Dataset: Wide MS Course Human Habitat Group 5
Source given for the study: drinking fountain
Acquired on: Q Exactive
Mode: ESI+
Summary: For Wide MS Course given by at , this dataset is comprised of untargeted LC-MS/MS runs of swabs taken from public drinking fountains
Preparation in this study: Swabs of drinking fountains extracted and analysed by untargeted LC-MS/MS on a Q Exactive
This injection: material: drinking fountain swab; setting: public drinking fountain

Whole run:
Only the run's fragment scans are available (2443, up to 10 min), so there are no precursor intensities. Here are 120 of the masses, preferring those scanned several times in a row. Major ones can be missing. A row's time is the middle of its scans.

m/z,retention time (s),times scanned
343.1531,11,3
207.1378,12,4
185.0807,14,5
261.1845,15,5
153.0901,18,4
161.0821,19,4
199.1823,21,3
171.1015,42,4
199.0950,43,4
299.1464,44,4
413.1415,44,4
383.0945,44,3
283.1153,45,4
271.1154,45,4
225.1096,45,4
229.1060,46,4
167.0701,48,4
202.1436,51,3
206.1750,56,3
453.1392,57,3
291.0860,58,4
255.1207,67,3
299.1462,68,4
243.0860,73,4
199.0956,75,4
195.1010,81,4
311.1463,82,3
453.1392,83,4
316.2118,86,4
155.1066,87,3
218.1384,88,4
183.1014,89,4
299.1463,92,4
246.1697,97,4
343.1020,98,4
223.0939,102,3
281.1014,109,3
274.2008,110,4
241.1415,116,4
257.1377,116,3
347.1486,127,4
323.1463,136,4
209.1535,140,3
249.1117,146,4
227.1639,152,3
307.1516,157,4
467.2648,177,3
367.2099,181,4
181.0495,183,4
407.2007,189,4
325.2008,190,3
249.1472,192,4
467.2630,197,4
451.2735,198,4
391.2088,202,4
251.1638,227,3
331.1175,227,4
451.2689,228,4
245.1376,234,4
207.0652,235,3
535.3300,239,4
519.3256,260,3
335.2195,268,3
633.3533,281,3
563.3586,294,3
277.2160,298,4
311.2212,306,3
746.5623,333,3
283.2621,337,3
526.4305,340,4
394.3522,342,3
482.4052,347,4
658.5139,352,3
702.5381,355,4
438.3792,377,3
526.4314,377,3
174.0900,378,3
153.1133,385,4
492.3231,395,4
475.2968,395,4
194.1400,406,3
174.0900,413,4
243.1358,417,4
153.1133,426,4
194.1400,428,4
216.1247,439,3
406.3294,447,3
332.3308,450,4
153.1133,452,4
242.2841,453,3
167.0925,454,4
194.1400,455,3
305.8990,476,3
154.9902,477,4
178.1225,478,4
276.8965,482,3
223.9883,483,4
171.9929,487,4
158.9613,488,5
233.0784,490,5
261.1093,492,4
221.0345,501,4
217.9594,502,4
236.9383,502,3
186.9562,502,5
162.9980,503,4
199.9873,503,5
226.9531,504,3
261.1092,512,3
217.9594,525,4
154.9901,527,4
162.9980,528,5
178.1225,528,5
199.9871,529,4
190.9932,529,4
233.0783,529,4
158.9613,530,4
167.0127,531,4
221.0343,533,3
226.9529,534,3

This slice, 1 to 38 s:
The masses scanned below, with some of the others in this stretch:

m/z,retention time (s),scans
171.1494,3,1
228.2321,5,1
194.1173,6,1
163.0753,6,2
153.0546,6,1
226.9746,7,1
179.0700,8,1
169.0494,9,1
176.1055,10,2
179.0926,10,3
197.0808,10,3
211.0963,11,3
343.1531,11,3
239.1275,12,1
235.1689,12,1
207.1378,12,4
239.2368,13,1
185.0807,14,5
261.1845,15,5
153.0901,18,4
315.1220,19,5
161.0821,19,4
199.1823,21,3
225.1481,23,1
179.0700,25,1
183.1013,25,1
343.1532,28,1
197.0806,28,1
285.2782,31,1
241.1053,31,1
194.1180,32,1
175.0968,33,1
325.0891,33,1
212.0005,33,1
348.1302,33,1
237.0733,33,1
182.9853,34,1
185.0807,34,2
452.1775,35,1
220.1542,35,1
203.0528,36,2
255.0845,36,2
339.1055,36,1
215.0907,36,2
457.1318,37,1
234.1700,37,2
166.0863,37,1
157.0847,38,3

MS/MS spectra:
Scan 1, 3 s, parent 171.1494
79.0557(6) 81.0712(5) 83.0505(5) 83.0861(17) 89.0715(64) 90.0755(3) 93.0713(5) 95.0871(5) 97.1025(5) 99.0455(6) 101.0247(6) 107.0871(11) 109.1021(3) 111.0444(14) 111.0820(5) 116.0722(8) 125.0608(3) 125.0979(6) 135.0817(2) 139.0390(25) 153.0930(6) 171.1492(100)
C9H19N2O+; most likely C9H18N2O as [M+H]+. No structure assigned. Confidence 0.88.
Peak formulas, by exact mass: m/z 83.0861 C6H11+ loss of C3H8N2O | m/z 89.0715 C3H9N2O+ loss of C6H10 | m/z 109.1021 C8H13+ loss of CH6N2O | m/z 171.1492 C9H19N2O+ (precursor)
Structure candidates for C9H18N2O [M+H]+, most likely first: 3-Cyclohexyl-1,1-dimethylurea, CN(C)C(=O)NC1CCCCC1 0.24 | 1-Cyclohexyl-3-ethylurea, CCNC(=O)NC1CCCCC1 0.05 | not listed 0.71

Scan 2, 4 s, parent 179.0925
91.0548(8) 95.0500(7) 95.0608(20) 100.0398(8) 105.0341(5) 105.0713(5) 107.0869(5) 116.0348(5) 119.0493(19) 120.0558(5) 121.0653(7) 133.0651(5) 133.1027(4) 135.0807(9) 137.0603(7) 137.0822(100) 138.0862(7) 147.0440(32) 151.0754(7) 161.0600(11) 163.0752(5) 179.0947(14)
Best ion formula, uncertain: C8H11N4O+. This scan alone may not settle the call. Confidence 0.78.
Peak formulas, by exact mass: m/z 95.0500 C6H7O+ loss of C2H4N4 | m/z 95.0608 C5H7N2+ loss of C3H4N2O | m/z 120.0558 C6H6N3+ loss of C2H5NO | m/z 137.0822 C6H9N4+ loss of C2H2O | m/z 179.0947 C8H11N4O+ (precursor)

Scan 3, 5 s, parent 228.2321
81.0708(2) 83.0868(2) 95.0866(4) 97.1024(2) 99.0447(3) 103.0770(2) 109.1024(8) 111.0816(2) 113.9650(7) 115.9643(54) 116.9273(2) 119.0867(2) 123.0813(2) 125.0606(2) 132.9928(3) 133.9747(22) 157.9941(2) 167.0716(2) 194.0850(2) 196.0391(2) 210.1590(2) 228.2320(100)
Ion formula C14H30NO+; adduct and structure open. This scan alone may not settle the call.

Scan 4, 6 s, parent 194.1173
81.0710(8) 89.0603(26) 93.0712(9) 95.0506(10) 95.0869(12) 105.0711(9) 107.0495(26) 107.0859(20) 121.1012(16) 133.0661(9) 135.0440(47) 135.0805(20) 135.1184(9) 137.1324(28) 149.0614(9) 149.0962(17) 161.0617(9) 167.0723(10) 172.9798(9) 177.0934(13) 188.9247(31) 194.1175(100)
Ion formula C11H16NO2+; adduct and structure open.

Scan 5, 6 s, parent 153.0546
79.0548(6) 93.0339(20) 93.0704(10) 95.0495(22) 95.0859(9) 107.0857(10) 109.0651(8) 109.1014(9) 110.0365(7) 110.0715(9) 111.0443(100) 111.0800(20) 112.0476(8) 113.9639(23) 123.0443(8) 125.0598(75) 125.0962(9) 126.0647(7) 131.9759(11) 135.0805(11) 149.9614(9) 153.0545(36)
[M+H]+ of C8H8O3; a weak lead is Vanillin, COc1cc(C=O)ccc1O or something close to it. Confidence 0.54.
Peak formulas, by exact mass: m/z 79.0548 C6H7+ loss of C2H2O3 | m/z 93.0339 C6H5O+ loss of C2H4O2 | m/z 95.0495 C6H7O+ loss of C2H2O2 | m/z 109.0651 C7H9O+ loss of CO2 | m/z 111.0443 C6H7O2+ loss of C2H2O | m/z 123.0443 C7H7O2+ loss of CH2O | m/z 125.0598 C7H9O2+ loss of CO | m/z 153.0545 C8H9O3+ (precursor)
Structure candidates for C8H8O3 [M+H]+, most likely first: Vanillin, COc1cc(C=O)ccc1O 0.15 | Ortho-Vanillin, COc1cccc(C=O)c1O 0.04 | not listed 0.81

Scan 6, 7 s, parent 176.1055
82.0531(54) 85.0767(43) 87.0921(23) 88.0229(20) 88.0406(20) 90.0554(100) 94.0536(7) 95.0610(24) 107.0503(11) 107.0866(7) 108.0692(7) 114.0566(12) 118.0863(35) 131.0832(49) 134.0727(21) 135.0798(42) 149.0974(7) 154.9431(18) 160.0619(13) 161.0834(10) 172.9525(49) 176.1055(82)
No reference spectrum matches. Formula: undetermined. Neutral losses: CH3NO to 131.0832. By mass alone: 85.0767 C4H9N2+.

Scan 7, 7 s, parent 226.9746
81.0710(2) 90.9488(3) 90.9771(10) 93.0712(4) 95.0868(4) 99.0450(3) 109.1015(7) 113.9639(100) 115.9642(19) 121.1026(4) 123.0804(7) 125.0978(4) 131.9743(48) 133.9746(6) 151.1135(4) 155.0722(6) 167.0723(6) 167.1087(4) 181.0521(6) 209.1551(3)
Reads as inorganic or metal-containing ion. This scan alone may not settle the call. Confidence 0.78.

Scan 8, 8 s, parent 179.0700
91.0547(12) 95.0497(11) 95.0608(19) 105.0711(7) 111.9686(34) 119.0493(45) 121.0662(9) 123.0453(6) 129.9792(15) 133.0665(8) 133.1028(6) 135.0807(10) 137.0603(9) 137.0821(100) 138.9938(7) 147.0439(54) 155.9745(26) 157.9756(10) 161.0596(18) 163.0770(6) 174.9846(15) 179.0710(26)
C10H11O3+; most likely C10H10O3 as [M+H]+. No structure assigned.

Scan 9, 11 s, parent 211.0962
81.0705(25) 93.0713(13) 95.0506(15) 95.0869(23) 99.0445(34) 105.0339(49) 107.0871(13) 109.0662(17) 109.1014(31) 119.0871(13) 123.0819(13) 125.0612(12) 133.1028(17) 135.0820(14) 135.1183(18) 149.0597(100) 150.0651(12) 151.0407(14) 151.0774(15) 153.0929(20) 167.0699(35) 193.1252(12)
Ion formula C11H15O4+; adduct and structure open. This scan alone may not settle the call. Confidence 0.97.
Peak formulas, by exact mass: m/z 81.0705 C6H9+ loss of C5H6O4 | m/z 99.0445 C5H7O2+ loss of C6H8O2 | m/z 105.0339 C7H5O+ loss of C4H10O3 | m/z 109.1014 C8H13+ loss of C3H2O4 | m/z 149.0597 C9H9O2+ loss of C2H6O2 | m/z 167.0699 C9H11O3+ loss of C2H4O

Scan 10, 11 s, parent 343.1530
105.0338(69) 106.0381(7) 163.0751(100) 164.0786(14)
Likely Di(propylene glycol) dibenzoate, CC(COCC(C)OC(=O)c1ccccc1)OC(=O)c1ccccc1 or a close isomer (C20H22O5, [M+H]+). Confidence 0.84. Likely class: Benzene and substituted derivatives.
Peak formulas, by exact mass: m/z 105.0338 C7H5O+ | m/z 163.0751 C10H11O2+ loss of C10H12O3
Structure candidates for C20H22O5 [M+H]+, most likely first: Di(propylene glycol) dibenzoate, CC(COCC(C)OC(=O)c1ccccc1)OC(=O)c1ccccc1 0.31 | 2-(2-benzoyloxypropoxy)propyl benzoate, CC(COC(=O)c1ccccc1)OCC(C)OC(=O)c1ccccc1 0.11 | 3-(3-benzoyloxypropoxy)propyl benzoate, O=C(OCCCOCCCOC(=O)c1ccccc1)c1ccccc1 0.10 | 2-(1-benzoyloxypropan-2-yloxy)propyl benzoate, CC(COC(=O)c1ccccc1)OC(C)COC(=O)c1ccccc1 0.09 | not listed 0.39

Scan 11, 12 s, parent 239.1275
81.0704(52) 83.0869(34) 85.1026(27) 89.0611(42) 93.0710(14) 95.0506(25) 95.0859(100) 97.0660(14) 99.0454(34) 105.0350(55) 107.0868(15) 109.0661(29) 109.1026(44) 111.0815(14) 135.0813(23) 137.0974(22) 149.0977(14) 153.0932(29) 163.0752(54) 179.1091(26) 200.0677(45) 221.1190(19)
Ion formula C13H19O4+; adduct and structure open.

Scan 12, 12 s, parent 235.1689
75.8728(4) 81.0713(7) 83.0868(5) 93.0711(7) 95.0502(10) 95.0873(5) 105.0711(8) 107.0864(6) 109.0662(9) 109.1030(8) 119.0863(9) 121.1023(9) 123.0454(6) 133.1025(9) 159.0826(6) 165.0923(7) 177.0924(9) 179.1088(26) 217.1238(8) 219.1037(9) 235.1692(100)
Ion formula C15H23O2+; adduct and structure open.

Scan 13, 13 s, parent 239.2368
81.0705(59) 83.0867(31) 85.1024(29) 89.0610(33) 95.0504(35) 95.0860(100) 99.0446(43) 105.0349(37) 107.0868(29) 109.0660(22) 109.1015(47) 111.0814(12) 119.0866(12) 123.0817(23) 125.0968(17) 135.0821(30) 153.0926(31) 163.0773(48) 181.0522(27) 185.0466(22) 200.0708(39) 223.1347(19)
Best ion formula, uncertain: C16H31O+.

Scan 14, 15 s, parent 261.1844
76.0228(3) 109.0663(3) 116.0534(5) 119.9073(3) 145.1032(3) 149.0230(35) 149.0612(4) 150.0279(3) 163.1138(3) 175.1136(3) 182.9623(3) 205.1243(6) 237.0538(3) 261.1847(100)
Best ion formula, uncertain: C17H25O2+. This scan alone may not settle the call.

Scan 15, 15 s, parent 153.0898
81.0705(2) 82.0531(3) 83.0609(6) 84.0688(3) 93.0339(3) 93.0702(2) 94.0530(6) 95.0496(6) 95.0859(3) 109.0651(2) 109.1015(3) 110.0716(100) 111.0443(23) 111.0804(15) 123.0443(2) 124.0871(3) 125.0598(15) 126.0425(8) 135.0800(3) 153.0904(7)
C9H13O2+; most likely C9H12O2 as [M+H]+. No structure assigned.

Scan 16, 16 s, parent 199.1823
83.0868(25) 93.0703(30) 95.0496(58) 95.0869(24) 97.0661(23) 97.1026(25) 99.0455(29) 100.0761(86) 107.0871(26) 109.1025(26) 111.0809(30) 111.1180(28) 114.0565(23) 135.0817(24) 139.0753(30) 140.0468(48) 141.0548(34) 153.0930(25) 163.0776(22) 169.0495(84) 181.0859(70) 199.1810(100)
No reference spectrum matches. Formula: undetermined. By mass alone: 111.0809 C7H11O+, 100.0761 C5H10NO+.

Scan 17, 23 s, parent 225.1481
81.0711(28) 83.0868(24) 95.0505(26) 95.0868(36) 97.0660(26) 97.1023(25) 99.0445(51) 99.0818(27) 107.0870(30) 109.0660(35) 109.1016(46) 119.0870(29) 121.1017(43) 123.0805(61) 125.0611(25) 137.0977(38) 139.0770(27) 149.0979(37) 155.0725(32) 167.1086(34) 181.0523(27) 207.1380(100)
Ion formula C13H21O3+; adduct and structure open. This scan alone may not settle the call.

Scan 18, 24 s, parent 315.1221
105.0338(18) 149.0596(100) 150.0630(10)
Likely Diethylene glycol dibenzoate, O=C(OCCOCCOC(=O)c1ccccc1)c1ccccc1 or a close isomer (C18H18O5, [M+H]+). Confidence 0.89.
Peak formulas, by exact mass: m/z 105.0338 C7H5O+ | m/z 149.0596 C9H9O2+ loss of C9H10O3
Structure candidates for C18H18O5 [M+H]+, most likely first: Diethylene glycol dibenzoate, O=C(OCCOCCOC(=O)c1ccccc1)c1ccccc1 0.42 | not listed 0.58

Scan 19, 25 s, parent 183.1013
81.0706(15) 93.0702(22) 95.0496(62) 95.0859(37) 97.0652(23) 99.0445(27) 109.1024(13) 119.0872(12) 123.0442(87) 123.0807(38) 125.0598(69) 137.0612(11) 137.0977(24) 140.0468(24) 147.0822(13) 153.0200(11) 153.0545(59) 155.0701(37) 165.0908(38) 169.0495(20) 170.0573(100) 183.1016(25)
C10H15O3+; most likely C10H14O3 as [M+H]+. No structure assigned. Confidence 0.85.
Peak formulas, by exact mass: m/z 81.0706 C6H9+ loss of C4H6O3 | m/z 93.0702 C7H9+ loss of C3H6O3 | m/z 95.0496 C6H7O+ loss of C4H8O2 | m/z 95.0859 C7H11+ loss of C3H4O3 | m/z 97.0652 C6H9O+ loss of C4H6O2 | m/z 99.0445 C5H7O2+ loss of C5H8O | m/z 123.0442 C7H7O2+ loss of C3H8O | m/z 125.0598 C7H9O2+ loss of C3H6O | m/z 140.0468 C7H8O3+• | m/z 153.0545 C8H9O3+ loss of C2H6 | m/z 155.0701 C8H11O3+ loss of C2H4 | m/z 165.0908 C10H13O2+ loss of H2O | m/z 183.1016 C10H15O3+ (precursor)

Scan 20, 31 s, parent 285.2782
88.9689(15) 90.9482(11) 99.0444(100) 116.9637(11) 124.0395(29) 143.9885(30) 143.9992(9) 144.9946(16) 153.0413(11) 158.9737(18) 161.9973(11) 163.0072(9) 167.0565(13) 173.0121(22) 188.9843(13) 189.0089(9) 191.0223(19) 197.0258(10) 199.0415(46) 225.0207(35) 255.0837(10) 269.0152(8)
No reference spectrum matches. Formula: undetermined.

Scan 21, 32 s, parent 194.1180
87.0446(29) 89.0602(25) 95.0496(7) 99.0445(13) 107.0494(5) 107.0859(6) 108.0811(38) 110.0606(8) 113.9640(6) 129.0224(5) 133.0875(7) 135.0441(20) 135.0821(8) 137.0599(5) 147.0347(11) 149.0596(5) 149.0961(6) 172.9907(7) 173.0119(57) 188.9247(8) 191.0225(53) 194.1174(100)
Ion formula C11H16NO2+; adduct and structure open. This scan alone may not settle the call.

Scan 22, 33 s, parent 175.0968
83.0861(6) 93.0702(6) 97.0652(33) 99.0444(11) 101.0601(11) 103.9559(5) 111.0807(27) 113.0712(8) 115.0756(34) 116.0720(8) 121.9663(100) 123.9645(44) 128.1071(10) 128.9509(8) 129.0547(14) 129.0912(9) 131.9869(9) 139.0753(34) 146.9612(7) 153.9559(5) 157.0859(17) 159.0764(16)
C8H15O4+; most likely C8H14O4 as [M+H]+. No structure assigned. Confidence 0.91.
Peak formulas, by exact mass: m/z 83.0861 C6H11+ loss of C2H4O4 | m/z 93.0702 C7H9+ | m/z 97.0652 C6H9O+ loss of C2H6O3 | m/z 99.0444 C5H7O2+ loss of C3H8O2 | m/z 101.0601 C5H9O2+ loss of C3H6O2 | m/z 111.0807 C7H11O+ loss of CH2O2 + H2O | m/z 115.0756 C6H11O2+ loss of C2H4O2 | m/z 129.0547 C6H9O3+ loss of C2H6O | m/z 129.0912 C7H13O2+ loss of CH2O2 | m/z 139.0753 C8H11O2+ loss of 2 H2O | m/z 157.0859 C8H13O3+ loss of H2O

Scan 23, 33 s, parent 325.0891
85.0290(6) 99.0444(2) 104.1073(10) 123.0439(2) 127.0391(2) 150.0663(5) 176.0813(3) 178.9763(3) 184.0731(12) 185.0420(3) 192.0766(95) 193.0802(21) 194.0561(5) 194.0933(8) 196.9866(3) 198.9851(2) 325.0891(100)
Best ion formula, uncertain: C13H18NaO8+. Confidence 0.85.
Peak formulas, by exact mass: m/z 85.0290 C4H5O2+ | m/z 325.0891 C13H18NaO8+ (precursor)

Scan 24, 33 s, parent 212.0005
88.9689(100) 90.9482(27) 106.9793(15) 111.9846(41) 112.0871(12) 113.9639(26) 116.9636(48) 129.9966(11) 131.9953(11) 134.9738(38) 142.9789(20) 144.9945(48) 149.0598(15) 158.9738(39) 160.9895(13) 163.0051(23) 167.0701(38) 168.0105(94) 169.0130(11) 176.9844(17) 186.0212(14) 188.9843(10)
Likely iron adduct ion: FeC7H10NO3+. Confidence 0.93.

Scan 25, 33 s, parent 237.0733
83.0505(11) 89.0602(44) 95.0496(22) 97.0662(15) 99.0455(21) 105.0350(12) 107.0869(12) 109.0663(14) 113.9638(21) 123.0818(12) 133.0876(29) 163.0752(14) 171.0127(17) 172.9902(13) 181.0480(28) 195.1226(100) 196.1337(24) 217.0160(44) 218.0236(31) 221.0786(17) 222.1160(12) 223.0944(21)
Best ion formula, uncertain: C10H14NaO5+. Another ion of the same compound would help confirm this. Some main peaks are unassigned, so the spectrum may be mixed.

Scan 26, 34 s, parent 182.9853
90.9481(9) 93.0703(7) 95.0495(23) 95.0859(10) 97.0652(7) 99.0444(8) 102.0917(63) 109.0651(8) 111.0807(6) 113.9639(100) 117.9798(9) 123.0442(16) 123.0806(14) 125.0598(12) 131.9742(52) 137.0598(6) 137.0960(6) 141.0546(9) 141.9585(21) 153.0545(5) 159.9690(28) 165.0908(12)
Likely iron adduct ion: FeC5H7N2O2+. Confidence 0.70.

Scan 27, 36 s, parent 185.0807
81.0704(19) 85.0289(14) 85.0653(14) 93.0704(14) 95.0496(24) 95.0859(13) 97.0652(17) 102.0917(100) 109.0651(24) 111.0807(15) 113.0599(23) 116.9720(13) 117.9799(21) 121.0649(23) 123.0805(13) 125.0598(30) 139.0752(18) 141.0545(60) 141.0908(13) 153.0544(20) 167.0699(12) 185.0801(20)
C9H13O4+; most likely C9H12O4 as [M+H]+. No structure assigned. Confidence 0.96.
Peak formulas, by exact mass: m/z 81.0704 C6H9+ loss of C3H4O4 | m/z 85.0289 C4H5O2+ loss of C5H8O2 | m/z 85.0653 C5H9O+ loss of C4H4O3 | m/z 93.0704 C7H9+ loss of C2H4O4 | m/z 95.0496 C6H7O+ loss of C3H6O3 | m/z 95.0859 C7H11+ loss of C2H2O4 | m/z 97.0652 C6H9O+ loss of C3H4O3 | m/z 109.0651 C7H9O+ loss of C2H4O3 | m/z 111.0807 C7H11O+ loss of C2H2O3 | m/z 113.0599 C6H9O2+ loss of C3H4O2 | m/z 121.0649 C8H9O+ loss of CH2O2 + H2O | m/z 125.0598 C7H9O2+ loss of C2H4O2 | m/z 139.0752 C8H11O2+ loss of CH2O2 | m/z 141.0545 C7H9O3+ loss of C2H4O | m/z 141.0908 C8H13O2+ loss of CO2 | m/z 153.0544 C8H9O3+ loss of CH4O | m/z 167.0699 C9H11O3+ loss of H2O | m/z 185.0801 C9H13O4+ (precursor)

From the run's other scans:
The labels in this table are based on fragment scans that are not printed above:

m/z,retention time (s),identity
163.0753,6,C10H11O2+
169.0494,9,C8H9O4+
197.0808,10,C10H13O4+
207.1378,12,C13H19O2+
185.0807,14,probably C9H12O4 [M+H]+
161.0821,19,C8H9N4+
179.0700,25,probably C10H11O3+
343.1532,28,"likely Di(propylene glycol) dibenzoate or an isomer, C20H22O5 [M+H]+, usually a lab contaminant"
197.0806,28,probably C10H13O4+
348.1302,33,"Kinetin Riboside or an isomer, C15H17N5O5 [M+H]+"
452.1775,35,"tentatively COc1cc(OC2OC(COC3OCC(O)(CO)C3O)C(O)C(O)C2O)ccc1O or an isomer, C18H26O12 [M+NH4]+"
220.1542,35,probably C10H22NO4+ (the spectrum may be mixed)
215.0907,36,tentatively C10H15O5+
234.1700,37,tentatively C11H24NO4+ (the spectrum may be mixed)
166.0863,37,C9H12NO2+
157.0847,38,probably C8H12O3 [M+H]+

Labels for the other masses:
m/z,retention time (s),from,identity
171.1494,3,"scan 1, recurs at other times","probably C9H18N2O [M+H]+ (perhaps background, or a peak's tail)"
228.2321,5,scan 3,probably C14H30NO+
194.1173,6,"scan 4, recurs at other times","probably C11H16NO2+ (perhaps background, or a peak's tail)"
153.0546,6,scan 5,"tentatively Vanillin or an isomer, C8H8O3 [M+H]+"
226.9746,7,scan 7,probably an inorganic or metal-containing ion
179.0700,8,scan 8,probably C10H10O3 [M+H]+
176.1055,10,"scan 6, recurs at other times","unknown (perhaps background, or a peak's tail)"
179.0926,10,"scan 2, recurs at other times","tentatively C8H11N4O+ (perhaps background, or a peak's tail)"
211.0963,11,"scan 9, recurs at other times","probably C11H15O4+ (perhaps background, or a peak's tail)"
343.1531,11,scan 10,"likely Di(propylene glycol) dibenzoate or an isomer, C20H22O5 [M+H]+, usually a lab contaminant"
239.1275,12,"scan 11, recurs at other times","probably C13H19O4+ (perhaps background, or a peak's tail)"
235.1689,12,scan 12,probably C15H23O2+
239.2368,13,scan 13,tentatively C16H31O+
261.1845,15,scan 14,tentatively C17H25O2+
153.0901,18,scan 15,probably C9H12O2 [M+H]+
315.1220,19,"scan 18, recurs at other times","likely Diethylene glycol dibenzoate or an isomer, C18H18O5 [M+H]+, usually a lab contaminant (perhaps background, or a peak's tail)"
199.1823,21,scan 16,unknown
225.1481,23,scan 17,probably C13H21O3+
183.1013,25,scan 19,probably C10H14O3 [M+H]+
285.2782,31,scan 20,unknown
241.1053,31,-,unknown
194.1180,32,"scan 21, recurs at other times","probably C11H16NO2+ (perhaps background, or a peak's tail)"
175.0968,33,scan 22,probably C8H14O4 [M+H]+
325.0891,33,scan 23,tentatively C13H18NaO8+
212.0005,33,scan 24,probably an iron adduct ion
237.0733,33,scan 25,tentatively C10H14NaO5+ (the spectrum may be mixed)
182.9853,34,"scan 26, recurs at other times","probably an iron adduct ion (perhaps background, or a peak's tail)"
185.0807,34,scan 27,probably C9H12O4 [M+H]+
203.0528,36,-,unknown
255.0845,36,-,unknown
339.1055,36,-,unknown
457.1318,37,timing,probably [M+Na]+ of the molecule that gives 452.1775 (C18H26O12)

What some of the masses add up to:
- At 35 s, 2 masses probably come from one molecule, tentatively COc1cc(OC2OC(COC3OCC(O)(CO)C3O)C(O)C(O)C2O)ccc1O or an isomer (C18H26O12): 452.1775 [M+NH4]+ and 457.1318 [M+Na]+.